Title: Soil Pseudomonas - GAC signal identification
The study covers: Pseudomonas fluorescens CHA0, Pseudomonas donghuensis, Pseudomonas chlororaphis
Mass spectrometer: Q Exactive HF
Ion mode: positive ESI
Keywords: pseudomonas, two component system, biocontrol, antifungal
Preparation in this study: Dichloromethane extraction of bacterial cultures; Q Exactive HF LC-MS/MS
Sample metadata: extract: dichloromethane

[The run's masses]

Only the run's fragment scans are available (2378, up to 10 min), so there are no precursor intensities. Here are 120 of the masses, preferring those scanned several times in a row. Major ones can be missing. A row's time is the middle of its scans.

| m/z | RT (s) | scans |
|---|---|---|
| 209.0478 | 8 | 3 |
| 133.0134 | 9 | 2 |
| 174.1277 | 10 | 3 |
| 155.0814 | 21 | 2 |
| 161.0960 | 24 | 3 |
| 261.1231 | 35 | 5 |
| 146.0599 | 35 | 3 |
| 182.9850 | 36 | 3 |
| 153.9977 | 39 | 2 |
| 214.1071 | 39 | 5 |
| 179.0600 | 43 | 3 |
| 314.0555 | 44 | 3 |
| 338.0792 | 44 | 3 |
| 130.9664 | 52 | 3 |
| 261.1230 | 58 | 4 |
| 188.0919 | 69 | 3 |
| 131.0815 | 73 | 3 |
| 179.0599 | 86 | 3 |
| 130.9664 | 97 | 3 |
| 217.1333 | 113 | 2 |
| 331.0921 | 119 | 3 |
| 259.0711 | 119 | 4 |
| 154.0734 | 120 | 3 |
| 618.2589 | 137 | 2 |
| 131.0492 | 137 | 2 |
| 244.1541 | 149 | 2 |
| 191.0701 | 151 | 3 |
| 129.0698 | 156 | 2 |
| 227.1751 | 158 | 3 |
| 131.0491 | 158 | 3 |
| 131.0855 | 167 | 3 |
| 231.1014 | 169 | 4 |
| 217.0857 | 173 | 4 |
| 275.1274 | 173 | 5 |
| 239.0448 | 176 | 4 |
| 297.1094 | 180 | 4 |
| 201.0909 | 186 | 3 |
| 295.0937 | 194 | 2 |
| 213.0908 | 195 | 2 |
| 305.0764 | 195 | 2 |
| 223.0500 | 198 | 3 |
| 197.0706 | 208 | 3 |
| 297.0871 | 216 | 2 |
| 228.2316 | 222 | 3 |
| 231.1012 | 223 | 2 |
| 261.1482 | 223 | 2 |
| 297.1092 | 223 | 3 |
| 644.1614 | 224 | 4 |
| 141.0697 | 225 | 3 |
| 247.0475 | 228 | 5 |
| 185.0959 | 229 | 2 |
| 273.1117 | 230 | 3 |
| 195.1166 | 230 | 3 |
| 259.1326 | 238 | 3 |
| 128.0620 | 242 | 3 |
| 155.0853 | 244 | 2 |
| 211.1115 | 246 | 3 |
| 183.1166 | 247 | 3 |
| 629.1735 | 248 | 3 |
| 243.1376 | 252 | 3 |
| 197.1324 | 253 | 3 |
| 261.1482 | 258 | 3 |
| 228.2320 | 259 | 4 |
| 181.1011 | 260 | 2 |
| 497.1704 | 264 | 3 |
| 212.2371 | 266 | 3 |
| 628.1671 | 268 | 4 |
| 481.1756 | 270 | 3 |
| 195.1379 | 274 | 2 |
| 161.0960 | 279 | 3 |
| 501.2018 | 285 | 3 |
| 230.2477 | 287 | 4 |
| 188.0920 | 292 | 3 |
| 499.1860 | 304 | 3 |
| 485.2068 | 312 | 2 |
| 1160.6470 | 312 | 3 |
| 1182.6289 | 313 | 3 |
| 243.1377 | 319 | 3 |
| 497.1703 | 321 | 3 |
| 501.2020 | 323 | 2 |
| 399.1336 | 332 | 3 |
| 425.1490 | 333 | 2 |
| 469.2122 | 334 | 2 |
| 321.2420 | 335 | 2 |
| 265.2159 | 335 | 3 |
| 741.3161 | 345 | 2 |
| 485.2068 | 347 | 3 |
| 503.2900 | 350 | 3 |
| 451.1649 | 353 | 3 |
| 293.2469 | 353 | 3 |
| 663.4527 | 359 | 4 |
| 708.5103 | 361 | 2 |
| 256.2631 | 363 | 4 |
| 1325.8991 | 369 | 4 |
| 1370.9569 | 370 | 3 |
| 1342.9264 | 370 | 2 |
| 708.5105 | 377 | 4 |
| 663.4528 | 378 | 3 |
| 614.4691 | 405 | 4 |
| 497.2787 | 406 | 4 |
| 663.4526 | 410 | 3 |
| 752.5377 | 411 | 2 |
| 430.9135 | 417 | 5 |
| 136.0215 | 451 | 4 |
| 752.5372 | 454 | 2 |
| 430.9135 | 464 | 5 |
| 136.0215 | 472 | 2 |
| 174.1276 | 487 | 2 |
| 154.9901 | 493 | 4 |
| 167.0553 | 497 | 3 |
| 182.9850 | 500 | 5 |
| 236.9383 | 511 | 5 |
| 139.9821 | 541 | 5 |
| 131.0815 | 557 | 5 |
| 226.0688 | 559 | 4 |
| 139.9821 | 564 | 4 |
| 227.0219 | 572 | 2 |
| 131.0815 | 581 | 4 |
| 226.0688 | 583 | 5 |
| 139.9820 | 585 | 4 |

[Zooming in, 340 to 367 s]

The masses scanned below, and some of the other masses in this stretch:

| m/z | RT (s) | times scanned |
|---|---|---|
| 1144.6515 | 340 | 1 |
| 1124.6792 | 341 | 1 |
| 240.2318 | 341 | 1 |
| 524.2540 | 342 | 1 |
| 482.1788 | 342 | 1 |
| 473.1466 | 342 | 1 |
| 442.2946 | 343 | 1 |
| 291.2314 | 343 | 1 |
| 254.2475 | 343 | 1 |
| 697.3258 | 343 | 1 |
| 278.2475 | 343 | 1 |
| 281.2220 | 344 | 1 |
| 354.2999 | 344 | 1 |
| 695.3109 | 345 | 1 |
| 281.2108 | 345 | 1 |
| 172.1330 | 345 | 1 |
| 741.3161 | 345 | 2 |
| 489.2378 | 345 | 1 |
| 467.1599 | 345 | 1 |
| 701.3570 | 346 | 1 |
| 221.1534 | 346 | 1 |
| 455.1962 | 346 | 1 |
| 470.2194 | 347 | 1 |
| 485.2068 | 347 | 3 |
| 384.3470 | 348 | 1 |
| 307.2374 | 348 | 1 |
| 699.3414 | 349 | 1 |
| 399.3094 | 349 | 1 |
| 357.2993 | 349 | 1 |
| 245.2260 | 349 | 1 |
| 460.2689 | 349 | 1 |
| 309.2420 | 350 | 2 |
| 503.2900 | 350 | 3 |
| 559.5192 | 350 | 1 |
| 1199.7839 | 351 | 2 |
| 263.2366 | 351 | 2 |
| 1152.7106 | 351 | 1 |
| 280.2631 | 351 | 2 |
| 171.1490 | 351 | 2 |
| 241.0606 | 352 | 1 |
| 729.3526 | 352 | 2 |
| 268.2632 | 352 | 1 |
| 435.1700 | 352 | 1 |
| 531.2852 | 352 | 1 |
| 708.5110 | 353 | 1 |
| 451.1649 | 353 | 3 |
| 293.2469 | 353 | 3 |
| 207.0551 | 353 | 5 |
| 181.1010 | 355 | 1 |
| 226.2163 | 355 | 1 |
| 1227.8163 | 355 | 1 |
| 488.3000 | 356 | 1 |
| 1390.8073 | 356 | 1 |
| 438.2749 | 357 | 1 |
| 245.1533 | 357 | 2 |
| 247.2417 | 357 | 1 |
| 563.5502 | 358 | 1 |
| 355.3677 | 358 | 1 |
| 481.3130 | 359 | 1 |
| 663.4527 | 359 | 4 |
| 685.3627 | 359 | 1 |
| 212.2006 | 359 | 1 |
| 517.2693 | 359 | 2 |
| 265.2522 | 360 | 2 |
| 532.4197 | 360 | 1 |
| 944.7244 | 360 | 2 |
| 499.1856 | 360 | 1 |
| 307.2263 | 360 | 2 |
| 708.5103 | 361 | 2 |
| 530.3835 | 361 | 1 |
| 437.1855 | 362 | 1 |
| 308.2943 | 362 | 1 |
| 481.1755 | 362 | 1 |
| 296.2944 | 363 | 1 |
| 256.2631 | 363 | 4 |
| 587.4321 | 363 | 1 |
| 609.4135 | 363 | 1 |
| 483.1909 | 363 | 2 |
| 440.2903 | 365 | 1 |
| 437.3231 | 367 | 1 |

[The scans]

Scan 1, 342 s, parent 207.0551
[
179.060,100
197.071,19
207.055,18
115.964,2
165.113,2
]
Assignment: phenazine-1-carboxylic acid, O=C(O)c1cccc2nc3ccccc3nc12; C13H8N2O2, [M+H-H2O]+. No standard was run. Estimated probability 0.96.
Possible structures for C13H8N2O2 [M+H-H2O]+ (probability):
- phenazine-1-carboxylic acid, O=C(O)c1cccc2nc3ccccc3nc12, p=0.96
- none of these, p=0.04
Assigned peaks:
- 179.060: C12H7N2+ (CO lost)
- 207.055: C13H7N2O+ (precursor)

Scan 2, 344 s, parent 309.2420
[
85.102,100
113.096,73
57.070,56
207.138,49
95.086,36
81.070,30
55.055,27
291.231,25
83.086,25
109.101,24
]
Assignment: Ion formula C19H33O3+; adduct and structure open. Estimated probability 0.99.
Assigned peaks:
- 55.055: C4H7+
- 57.070: C4H9+
- 81.070: C6H9+
- 83.086: C6H11+
- 85.102: C6H13+
- 95.086: C7H11+
- 109.101: C8H13+
- 113.096: C7H13O+
- 207.138: C13H19O2+
- 291.231: C19H31O2+ (H2O lost)

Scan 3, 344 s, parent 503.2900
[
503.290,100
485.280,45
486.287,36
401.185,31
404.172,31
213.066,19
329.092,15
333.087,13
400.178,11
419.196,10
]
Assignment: Tentative composition C31H39N2O4+. Estimated probability 0.63.
Assigned peaks:
- 213.066: C12H9N2O2+
- 333.087: C19H13N2O4+
- 400.178: C25H24N2O3+•
- 401.185: C25H25N2O3+
- 404.172: C24H24N2O4+•
- 485.280: C31H37N2O3+ (H2O lost)
- 486.287: C31H38N2O3+•
- 503.290: C31H39N2O4+ (precursor)

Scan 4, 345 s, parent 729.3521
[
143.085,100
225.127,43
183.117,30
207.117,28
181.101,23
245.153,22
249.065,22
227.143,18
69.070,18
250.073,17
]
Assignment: Small ions: 143.085 C11H11+.

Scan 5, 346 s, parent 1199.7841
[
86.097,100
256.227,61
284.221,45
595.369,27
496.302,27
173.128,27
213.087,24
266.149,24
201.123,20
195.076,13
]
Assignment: Small ions: 173.128 C8H17N2O2+, 86.097 C5H12N+.

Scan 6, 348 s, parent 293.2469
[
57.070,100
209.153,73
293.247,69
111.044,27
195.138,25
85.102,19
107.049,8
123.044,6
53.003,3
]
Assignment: Likely formula C19H32O2 ([M+H]+, ion C19H33O2+). Estimated probability 0.99. Likely class: Phenols.
Assigned peaks:
- 57.070: C4H9+
- 85.102: C6H13+
- 107.049: C7H7O+
- 111.044: C6H7O2+
- 123.044: C7H7O2+
- 195.138: C12H19O2+ (C7H14 lost)
- 209.153: C13H21O2+ (C6H12 lost)
- 293.247: C19H33O2+ (precursor)

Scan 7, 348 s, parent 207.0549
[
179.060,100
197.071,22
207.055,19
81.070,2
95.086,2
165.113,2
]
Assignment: phenazine-1-carboxylic acid, O=C(O)c1cccc2nc3ccccc3nc12; C13H8N2O2, [M+H-H2O]+. No standard was run. Estimated probability 0.96.
Possible structures for C13H8N2O2 [M+H-H2O]+ (probability):
- phenazine-1-carboxylic acid, O=C(O)c1cccc2nc3ccccc3nc12, p=0.96
- none of these, p=0.04
Assigned peaks:
- 179.060: C12H7N2+ (CO lost)
- 207.055: C13H7N2O+ (precursor)

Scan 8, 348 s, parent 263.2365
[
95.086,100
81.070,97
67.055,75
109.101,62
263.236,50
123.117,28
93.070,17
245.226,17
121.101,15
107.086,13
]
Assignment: Ion formula C18H31O+; adduct and structure open. Estimated probability 1.00. Likely class: Fatty Acyls.
Assigned peaks:
- 67.055: C5H7+
- 81.070: C6H9+
- 93.070: C7H9+
- 95.086: C7H11+
- 107.086: C8H11+
- 109.101: C8H13+
- 121.101: C9H13+
- 123.117: C9H15+
- 245.226: C18H29+ (H2O lost)
- 263.236: C18H31O+ (precursor)

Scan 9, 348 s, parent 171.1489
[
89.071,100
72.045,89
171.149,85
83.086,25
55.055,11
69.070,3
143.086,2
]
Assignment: Likely formula C9H18N2O ([M+H]+, ion C9H19N2O+). Estimated probability 0.90.
Possible structures for C9H18N2O [M+H]+ (probability):
- 3-Cyclohexyl-1,1-dimethylurea, CN(C)C(=O)NC1CCCCC1, p=0.28
- none of these, p=0.72
Assigned peaks:
- 55.055: C4H7+
- 72.045: C3H6NO+ (C6H13N lost)
- 83.086: C6H11+ (C3H8N2O lost)
- 89.071: C3H9N2O+ (C6H10 lost)
- 171.149: C9H19N2O+ (precursor)

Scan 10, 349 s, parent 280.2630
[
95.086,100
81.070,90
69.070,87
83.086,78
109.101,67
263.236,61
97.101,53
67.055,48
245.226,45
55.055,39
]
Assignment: Tentatively the lipid FA 18:2 amide (C18H33NO, [M+H]+). Estimated probability 0.66.
Assigned peaks:
- 55.055: C4H7+
- 67.055: C5H7+
- 69.070: C5H9+
- 81.070: C6H9+
- 83.086: C6H11+
- 95.086: C7H11+
- 97.101: C7H13+
- 109.101: C8H13+
- 245.226: C18H29+ (H2O + NH3 lost)
- 263.236: C18H31O+ (NH3 lost)

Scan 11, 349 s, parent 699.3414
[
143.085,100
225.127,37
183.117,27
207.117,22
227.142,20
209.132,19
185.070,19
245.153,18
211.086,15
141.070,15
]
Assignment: Small ions: 143.085 C11H11+, 141.070 C11H9+.

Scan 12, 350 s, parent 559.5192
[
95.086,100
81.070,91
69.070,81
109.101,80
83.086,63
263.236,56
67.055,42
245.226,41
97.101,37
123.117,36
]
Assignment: Elutes with scan 10, and the two masses fit one molecule, C18H33NO, as [M+H]+ there and [2M+H]+ here. The ion is then C36H67N2O2+.
Assigned peaks:
- 67.055: C5H7+
- 69.070: C5H9+
- 81.070: C6H9+
- 83.086: C6H11+
- 95.086: C7H11+
- 97.101: C7H13+
- 109.101: C8H13+
- 123.117: C9H15+
- 245.226: C18H29+
- 263.236: C18H31O+

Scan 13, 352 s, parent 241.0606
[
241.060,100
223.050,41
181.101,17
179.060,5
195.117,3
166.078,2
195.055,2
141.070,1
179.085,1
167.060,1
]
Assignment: Likely formula C13H8N2O3 ([M+H]+, ion C13H9N2O3+). Estimated probability 0.98. Likely class: Diazanaphthalenes.
Possible structures for C13H8N2O3 [M+H]+ (probability):
- 2-Hydroxyphenanzine-1-Carboxylic acid, O=C(O)c1c2[nH]c3ccccc3nc-2ccc1=O, p=0.09
- 6-hydroxyphenazine-1-carboxylic acid, O=C(O)c1cccc2nc3c(O)cccc3nc12, p=0.09
- 1,4-DPCA, O=C(O)c1c[nH]c2c(ccc3cccnc32)c1=O, p=0.07
- none of these, p=0.75
Assigned peaks:
- 179.060: C12H7N2+ (CH2O3 lost)
- 195.055: C12H7N2O+ (CH2O2 lost)
- 223.050: C13H7N2O2+ (H2O lost)
- 241.060: C13H9N2O3+ (precursor)

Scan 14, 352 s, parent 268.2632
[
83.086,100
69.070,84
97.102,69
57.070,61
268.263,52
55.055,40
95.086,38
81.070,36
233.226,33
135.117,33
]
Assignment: Ion formula C17H34NO+; adduct and structure open. Estimated probability 1.00.
Assigned peaks:
- 55.055: C4H7+
- 57.070: C4H9+
- 69.070: C5H9+
- 81.070: C6H9+
- 83.086: C6H11+
- 95.086: C7H11+
- 97.102: C7H13+
- 135.117: C10H15+
- 233.226: C17H29+ (H2O + NH3 lost)
- 268.263: C17H34NO+ (precursor)

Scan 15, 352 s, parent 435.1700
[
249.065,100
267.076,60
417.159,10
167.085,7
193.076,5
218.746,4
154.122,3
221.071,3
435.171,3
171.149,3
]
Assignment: Tentative composition C28H23N2O3+. Estimated probability 0.63.
Assigned peaks:
- 167.085: C13H11+
- 193.076: C13H9N2+
- 249.065: C15H9N2O2+
- 267.076: C15H11N2O3+
- 417.159: C28H21N2O2+ (H2O lost)
- 435.171: C28H23N2O3+ (precursor)

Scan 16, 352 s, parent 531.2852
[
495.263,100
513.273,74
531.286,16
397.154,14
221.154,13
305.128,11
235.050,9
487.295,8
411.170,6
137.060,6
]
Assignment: Tentative composition C32H39N2O5+. Estimated probability 0.87.
Assigned peaks:
- 137.060: C8H9O2+
- 221.154: C14H21O2+
- 305.128: C19H17N2O2+
- 487.295: C31H39N2O3+ (CO2 lost)
- 495.263: C32H35N2O3+ (2 H2O lost)
- 531.286: C32H39N2O5+ (precursor)

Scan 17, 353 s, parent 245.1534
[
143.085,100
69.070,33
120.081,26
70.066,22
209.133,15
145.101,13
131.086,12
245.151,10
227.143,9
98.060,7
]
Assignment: Neutral losses: 2 H2O to 209.133. Small ions: 145.101 C11H13+, 143.085 C11H11+, 131.086 C10H11+.

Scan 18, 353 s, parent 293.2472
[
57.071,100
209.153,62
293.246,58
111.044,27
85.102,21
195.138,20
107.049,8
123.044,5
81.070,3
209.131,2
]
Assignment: Likely formula C19H32O2 ([M+H]+, ion C19H33O2+). Estimated probability 0.99. Likely class: Phenols.
Assigned peaks:
- 57.071: C4H9+
- 85.102: C6H13+
- 107.049: C7H7O+
- 111.044: C6H7O2+
- 123.044: C7H7O2+
- 195.138: C12H19O2+ (C7H14 lost)
- 209.153: C13H21O2+ (C6H12 lost)
- 293.246: C19H33O2+ (precursor)

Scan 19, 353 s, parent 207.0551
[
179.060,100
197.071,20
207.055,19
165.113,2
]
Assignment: phenazine-1-carboxylic acid, O=C(O)c1cccc2nc3ccccc3nc12; C13H8N2O2, [M+H-H2O]+. No standard was run. Estimated probability 0.96.
Possible structures for C13H8N2O2 [M+H-H2O]+ (probability):
- phenazine-1-carboxylic acid, O=C(O)c1cccc2nc3ccccc3nc12, p=0.96
- none of these, p=0.04
Assigned peaks:
- 179.060: C12H7N2+ (CO lost)
- 207.055: C13H7N2O+ (precursor)

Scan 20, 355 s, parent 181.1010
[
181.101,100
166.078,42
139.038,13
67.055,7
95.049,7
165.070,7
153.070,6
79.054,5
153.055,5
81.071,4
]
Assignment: Ion formula C14H13+; adduct and structure open. Estimated probability 0.95.
Assigned peaks:
- 67.055: C5H7+
- 79.054: C6H7+
- 81.071: C6H9+
- 153.070: C12H9+ (C2H4 lost)
- 165.070: C13H9+ (CH4 lost)
- 166.078: C13H10+•
- 181.101: C14H13+ (precursor)

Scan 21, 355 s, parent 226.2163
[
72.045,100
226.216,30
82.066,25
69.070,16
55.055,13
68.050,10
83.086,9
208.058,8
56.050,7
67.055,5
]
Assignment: Likely formula C14H27NO ([M+H]+, ion C14H28NO+). Estimated probability 0.97.
Possible structures for C14H27NO [M+H]+ (probability):
- CCCCCCCCCCCC=CC=NO (in silico), p=0.12
- none of these, p=0.88
Assigned peaks:
- 55.055: C4H7+
- 56.050: C3H6N+
- 67.055: C5H7+
- 68.050: C4H6N+
- 69.070: C5H9+
- 72.045: C3H6NO+
- 82.066: C5H8N+
- 83.086: C6H11+
- 226.216: C14H28NO+ (precursor)

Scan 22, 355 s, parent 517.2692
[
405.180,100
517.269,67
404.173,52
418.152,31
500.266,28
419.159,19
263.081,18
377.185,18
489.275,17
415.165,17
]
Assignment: Neutral losses: CO to 489.275.

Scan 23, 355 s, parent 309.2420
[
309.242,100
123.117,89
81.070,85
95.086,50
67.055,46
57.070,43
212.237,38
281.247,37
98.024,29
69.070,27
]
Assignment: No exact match. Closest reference: 8-hydroxy-8-(3-octyloxiran-2-yl)octanoic acid, CCCCCCCCC1OC1C(O)CCCCCCC(=O)O ([M+H-2H2O]+ 279.2319), shifted by +30.0106 (+CH2O). Ion formula C19H33O3+. The scaffold is a hypothesis.
Assigned peaks:
- 57.070: C4H9+
- 67.055: C5H7+
- 69.070: C5H9+
- 81.070: C6H9+
- 95.086: C7H11+
- 123.117: C9H15+
- 309.242: C19H33O3+ (precursor)

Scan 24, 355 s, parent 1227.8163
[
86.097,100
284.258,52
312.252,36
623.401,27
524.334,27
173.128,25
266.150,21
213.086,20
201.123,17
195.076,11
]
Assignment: Small ions: 173.128 C8H17N2O2+, 86.097 C5H12N+.

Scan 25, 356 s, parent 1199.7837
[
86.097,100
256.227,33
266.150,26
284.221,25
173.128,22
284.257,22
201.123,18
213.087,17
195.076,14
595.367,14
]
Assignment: Small ions: 173.128 C8H17N2O2+, 86.097 C5H12N+.

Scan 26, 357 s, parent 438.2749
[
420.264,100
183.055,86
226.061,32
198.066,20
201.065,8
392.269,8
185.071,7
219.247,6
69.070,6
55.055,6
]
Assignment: Tentative composition C26H36N3O3+. Estimated probability 0.76.
Assigned peaks:
- 55.055: C4H7+
- 69.070: C5H9+
- 183.055: C11H7N2O+
- 185.071: C11H9N2O+
- 198.066: C11H8N3O+
- 201.065: C11H9N2O2+
- 226.061: C12H8N3O2+
- 392.269: C25H34N3O+ (CH2O2 lost)
- 420.264: C26H34N3O2+ (H2O lost)

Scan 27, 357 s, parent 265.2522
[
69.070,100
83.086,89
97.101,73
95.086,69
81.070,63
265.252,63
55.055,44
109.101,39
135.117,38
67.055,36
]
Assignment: Ion formula C18H33O+; adduct and structure open. Estimated probability 1.00. Likely class: Fatty Acyls.
Assigned peaks:
- 55.055: C4H7+
- 67.055: C5H7+
- 69.070: C5H9+
- 81.070: C6H9+
- 83.086: C6H11+
- 95.086: C7H11+
- 97.101: C7H13+
- 109.101: C8H13+
- 135.117: C10H15+
- 265.252: C18H33O+ (precursor)

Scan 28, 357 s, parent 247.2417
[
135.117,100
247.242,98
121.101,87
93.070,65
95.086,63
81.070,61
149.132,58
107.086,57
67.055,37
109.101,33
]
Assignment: Ion formula C18H31+; adduct and structure open. Estimated probability 1.00.
Assigned peaks:
- 67.055: C5H7+
- 81.070: C6H9+
- 93.070: C7H9+
- 95.086: C7H11+
- 107.086: C8H11+
- 109.101: C8H13+
- 121.101: C9H13+
- 135.117: C10H15+
- 149.132: C11H17+ (C7H14 lost)
- 247.242: C18H31+ (precursor)

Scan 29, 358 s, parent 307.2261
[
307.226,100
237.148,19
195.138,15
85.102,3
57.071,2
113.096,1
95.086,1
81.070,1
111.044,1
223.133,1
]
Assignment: Likely formula C19H30O3 ([M+H]+, ion C19H31O3+). Estimated probability 0.89.
Assigned peaks:
- 57.071: C4H9+
- 81.070: C6H9+
- 85.102: C6H13+
- 95.086: C7H11+
- 111.044: C6H7O2+
- 113.096: C7H13O+
- 195.138: C12H19O2+
- 223.133: C13H19O3+ (C6H12 lost)
- 237.148: C14H21O3+ (C5H10 lost)
- 307.226: C19H31O3+ (precursor)

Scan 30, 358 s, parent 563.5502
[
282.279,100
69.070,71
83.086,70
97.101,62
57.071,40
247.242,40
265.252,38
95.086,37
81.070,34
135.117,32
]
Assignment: Ion formula C36H71N2O2+; adduct and structure open. Estimated probability 1.00. Likely class: Fatty Acyls.
Assigned peaks:
- 57.071: C4H9+
- 69.070: C5H9+
- 81.070: C6H9+
- 83.086: C6H11+
- 95.086: C7H11+
- 97.101: C7H13+
- 135.117: C10H15+
- 247.242: C18H31+
- 265.252: C18H33O+
- 282.279: C18H36NO+

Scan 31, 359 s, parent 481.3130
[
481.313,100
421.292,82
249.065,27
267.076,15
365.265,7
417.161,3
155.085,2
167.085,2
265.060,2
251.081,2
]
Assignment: Tentative composition C25H46NaO7+. Another ion of the same compound would help confirm this. Estimated probability 0.57.
Assigned peaks:
- 421.292: C23H42NaO5+ (C2H4O2 lost)
- 481.313: C25H46NaO7+ (precursor)

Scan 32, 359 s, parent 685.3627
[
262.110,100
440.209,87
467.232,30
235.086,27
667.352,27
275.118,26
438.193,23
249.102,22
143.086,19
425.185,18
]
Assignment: Small ions: 143.086 C11H11+. Ranked ion formulas (unconfirmed): C41H55ClNaO5+, score 0.09.

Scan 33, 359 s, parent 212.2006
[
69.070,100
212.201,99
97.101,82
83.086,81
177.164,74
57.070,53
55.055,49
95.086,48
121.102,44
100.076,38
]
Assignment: Ion formula C13H26NO+; adduct and structure open. Estimated probability 1.00.
Assigned peaks:
- 55.055: C4H7+
- 57.070: C4H9+
- 69.070: C5H9+
- 83.086: C6H11+
- 95.086: C7H11+
- 97.101: C7H13+
- 100.076: C5H10NO+
- 177.164: C13H21+ (H2O + NH3 lost)
- 212.201: C13H26NO+ (precursor)

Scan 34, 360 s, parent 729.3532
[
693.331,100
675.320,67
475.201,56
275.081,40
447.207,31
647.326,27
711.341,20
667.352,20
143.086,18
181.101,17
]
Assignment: Small ions: 143.086 C11H11+. Ranked ion formulas (unconfirmed): C36H59O11P2+, score 0.29.

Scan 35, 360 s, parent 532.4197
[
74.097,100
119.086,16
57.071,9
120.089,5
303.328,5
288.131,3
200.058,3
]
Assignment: Small ions: 119.086 C9H11+, 74.097 C4H12N+. Ranked ion formulas (unconfirmed): C29H58NO7+, score 0.46.

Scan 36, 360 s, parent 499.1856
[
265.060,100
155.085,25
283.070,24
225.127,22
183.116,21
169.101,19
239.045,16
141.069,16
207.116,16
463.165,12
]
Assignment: Tentative composition C29H27N2O6+. Estimated probability 0.77.
Assigned peaks:
- 141.069: C11H9+
- 169.101: C13H13+
- 239.045: C13H7N2O3+
- 265.060: C15H9N2O3+
- 463.165: C29H23N2O4+ (2 H2O lost)

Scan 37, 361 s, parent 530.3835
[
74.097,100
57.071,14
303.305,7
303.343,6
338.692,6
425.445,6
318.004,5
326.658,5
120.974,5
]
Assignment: Ion formula C32H52NO5+; adduct and structure open. Estimated probability 0.98.
Assigned peaks:
- 57.071: C4H9+
- 74.097: C4H12N+
- 303.305: C22H39+

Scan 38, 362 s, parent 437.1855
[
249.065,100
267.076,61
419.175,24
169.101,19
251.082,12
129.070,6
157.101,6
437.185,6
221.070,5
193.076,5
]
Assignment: Tentative composition C28H25N2O3+. Estimated probability 0.58.
Assigned peaks:
- 129.070: C10H9+
- 157.101: C12H13+
- 169.101: C13H13+
- 193.076: C13H9N2+
- 249.065: C15H9N2O2+
- 251.082: C15H11N2O2+
- 267.076: C15H11N2O3+
- 419.175: C28H23N2O2+ (H2O lost)
- 437.185: C28H25N2O3+ (precursor)

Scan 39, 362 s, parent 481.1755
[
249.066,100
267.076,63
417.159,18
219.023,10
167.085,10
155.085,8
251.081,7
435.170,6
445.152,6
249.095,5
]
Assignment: Likely formula C29H24N2O5 ([M+H]+, ion C29H25N2O5+). Estimated probability 0.86. Likely class: Diazanaphthalenes.
Assigned peaks:
- 155.085: C12H11+
- 167.085: C13H11+
- 249.066: C15H9N2O2+
- 251.081: C15H11N2O2+
- 267.076: C15H11N2O3+
- 417.159: C28H21N2O2+ (CH2O2 + H2O lost)
- 435.170: C28H23N2O3+ (CH2O2 lost)

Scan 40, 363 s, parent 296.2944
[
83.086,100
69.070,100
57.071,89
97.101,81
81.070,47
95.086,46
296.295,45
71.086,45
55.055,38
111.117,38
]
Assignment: Ion formula C19H38NO+; adduct and structure open. Estimated probability 1.00. Likely class: Fatty Acyls.
Assigned peaks:
- 55.055: C4H7+
- 57.071: C4H9+
- 69.070: C5H9+
- 71.086: C5H11+
- 81.070: C6H9+
- 83.086: C6H11+
- 95.086: C7H11+
- 97.101: C7H13+
- 111.117: C8H15+
- 296.295: C19H38NO+ (precursor)

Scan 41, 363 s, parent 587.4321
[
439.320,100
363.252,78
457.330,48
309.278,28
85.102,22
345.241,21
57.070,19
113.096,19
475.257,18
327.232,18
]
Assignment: Small ions: 113.096 C7H13O+, 85.102 C6H13+.

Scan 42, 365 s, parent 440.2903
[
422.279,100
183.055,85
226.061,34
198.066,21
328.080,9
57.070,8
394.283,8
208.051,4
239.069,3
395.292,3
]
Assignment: Ion formula C26H38N3O3+; adduct and structure open. Estimated probability 0.94. Likely class: Pyridines and derivatives.
Assigned peaks:
- 57.070: C4H9+
- 183.055: C11H7N2O+
- 198.066: C11H8N3O+
- 226.061: C12H8N3O2+

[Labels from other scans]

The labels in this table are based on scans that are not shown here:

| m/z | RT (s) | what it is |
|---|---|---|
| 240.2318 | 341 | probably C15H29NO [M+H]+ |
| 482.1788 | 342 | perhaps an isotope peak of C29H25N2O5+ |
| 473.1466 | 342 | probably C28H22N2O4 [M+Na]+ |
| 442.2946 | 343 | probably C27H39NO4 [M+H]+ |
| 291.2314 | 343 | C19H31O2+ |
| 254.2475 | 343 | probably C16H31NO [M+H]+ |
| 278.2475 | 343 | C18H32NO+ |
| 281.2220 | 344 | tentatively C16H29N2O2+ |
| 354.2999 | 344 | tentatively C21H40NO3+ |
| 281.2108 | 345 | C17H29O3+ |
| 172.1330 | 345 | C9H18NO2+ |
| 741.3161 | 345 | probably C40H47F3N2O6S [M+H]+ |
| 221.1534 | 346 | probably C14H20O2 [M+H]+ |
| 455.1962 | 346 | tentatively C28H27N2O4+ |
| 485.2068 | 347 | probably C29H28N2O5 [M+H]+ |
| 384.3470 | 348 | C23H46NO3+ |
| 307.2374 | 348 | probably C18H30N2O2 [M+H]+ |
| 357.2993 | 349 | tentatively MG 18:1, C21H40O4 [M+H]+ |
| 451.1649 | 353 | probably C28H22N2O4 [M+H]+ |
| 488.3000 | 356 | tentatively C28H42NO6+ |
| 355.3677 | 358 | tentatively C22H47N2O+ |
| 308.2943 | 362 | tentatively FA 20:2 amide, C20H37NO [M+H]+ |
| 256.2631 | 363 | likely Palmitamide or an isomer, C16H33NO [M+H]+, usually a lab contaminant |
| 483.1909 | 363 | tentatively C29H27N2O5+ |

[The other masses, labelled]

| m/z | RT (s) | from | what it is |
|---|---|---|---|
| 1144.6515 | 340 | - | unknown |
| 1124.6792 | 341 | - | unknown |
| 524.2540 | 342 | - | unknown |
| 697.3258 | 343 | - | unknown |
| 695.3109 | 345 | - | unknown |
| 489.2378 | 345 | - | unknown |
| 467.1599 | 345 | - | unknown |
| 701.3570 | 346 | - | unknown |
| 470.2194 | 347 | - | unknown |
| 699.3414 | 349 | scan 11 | unknown |
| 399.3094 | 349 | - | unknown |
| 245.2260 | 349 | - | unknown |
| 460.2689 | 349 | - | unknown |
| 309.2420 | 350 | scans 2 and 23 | C19H33O3+ |
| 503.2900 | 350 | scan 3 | tentatively C31H39N2O4+ |
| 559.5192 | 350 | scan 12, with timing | probably [2M+H]+ of the molecule that gives 280.2631 (tentatively FA 18:2 amide) |
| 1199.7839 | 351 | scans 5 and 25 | unknown |
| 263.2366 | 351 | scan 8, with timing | probably [M+H-NH3]+ of the molecule that gives 280.2631 (tentatively FA 18:2 amide) |
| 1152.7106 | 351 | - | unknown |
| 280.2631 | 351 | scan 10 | tentatively FA 18:2 amide, C18H33NO [M+H]+ |
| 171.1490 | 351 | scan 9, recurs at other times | probably C9H18N2O [M+H]+ (perhaps background, or a peak's tail) |
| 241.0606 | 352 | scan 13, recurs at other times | probably C13H8N2O3 [M+H]+ (perhaps background, or a peak's tail) |
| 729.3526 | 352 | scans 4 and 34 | unknown |
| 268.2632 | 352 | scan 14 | C17H34NO+ |
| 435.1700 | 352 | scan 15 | tentatively C28H23N2O3+ |
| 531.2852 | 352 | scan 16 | tentatively C32H39N2O5+ |
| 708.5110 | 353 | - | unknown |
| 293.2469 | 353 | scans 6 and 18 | probably C19H32O2 [M+H]+ |
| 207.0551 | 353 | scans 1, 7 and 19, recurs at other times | phenazine-1-carboxylic acid, C13H8N2O2 [M+H-H2O]+ (perhaps background, or a peak's tail) |
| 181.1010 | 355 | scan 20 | C14H13+ |
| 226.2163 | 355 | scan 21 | probably C14H27NO [M+H]+ |
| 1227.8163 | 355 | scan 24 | unknown |
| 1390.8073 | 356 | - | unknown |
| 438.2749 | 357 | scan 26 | tentatively C26H36N3O3+ |
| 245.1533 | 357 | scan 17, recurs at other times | unknown (perhaps background, or a peak's tail) |
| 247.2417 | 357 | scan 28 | C18H31+ |
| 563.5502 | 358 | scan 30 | C36H71N2O2+ |
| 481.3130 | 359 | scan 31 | tentatively C25H46NaO7+ |
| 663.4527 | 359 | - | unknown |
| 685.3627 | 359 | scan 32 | unknown |
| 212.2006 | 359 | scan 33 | C13H26NO+ |
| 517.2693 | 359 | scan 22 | unknown |
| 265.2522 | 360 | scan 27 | C18H33O+ |
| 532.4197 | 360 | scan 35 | unknown |
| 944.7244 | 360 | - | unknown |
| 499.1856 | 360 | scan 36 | tentatively C29H27N2O6+ |
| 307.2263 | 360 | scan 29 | probably C19H30O3 [M+H]+ |
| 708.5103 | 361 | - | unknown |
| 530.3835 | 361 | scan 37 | C32H52NO5+ |
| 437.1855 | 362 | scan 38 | tentatively C28H25N2O3+ |
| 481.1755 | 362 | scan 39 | probably C29H24N2O5 [M+H]+ |
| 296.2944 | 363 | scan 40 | C19H38NO+ |
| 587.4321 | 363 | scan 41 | unknown |
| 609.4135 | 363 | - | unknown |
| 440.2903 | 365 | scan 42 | C26H38N3O3+ |
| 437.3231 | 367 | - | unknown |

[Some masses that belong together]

- At 351 s, 3 masses probably come from one molecule, tentatively FA 18:2 amide (C18H33NO): 280.2631 [M+H]+, 559.5192 [2M+H]+ and 263.2366 [M+H-NH3]+.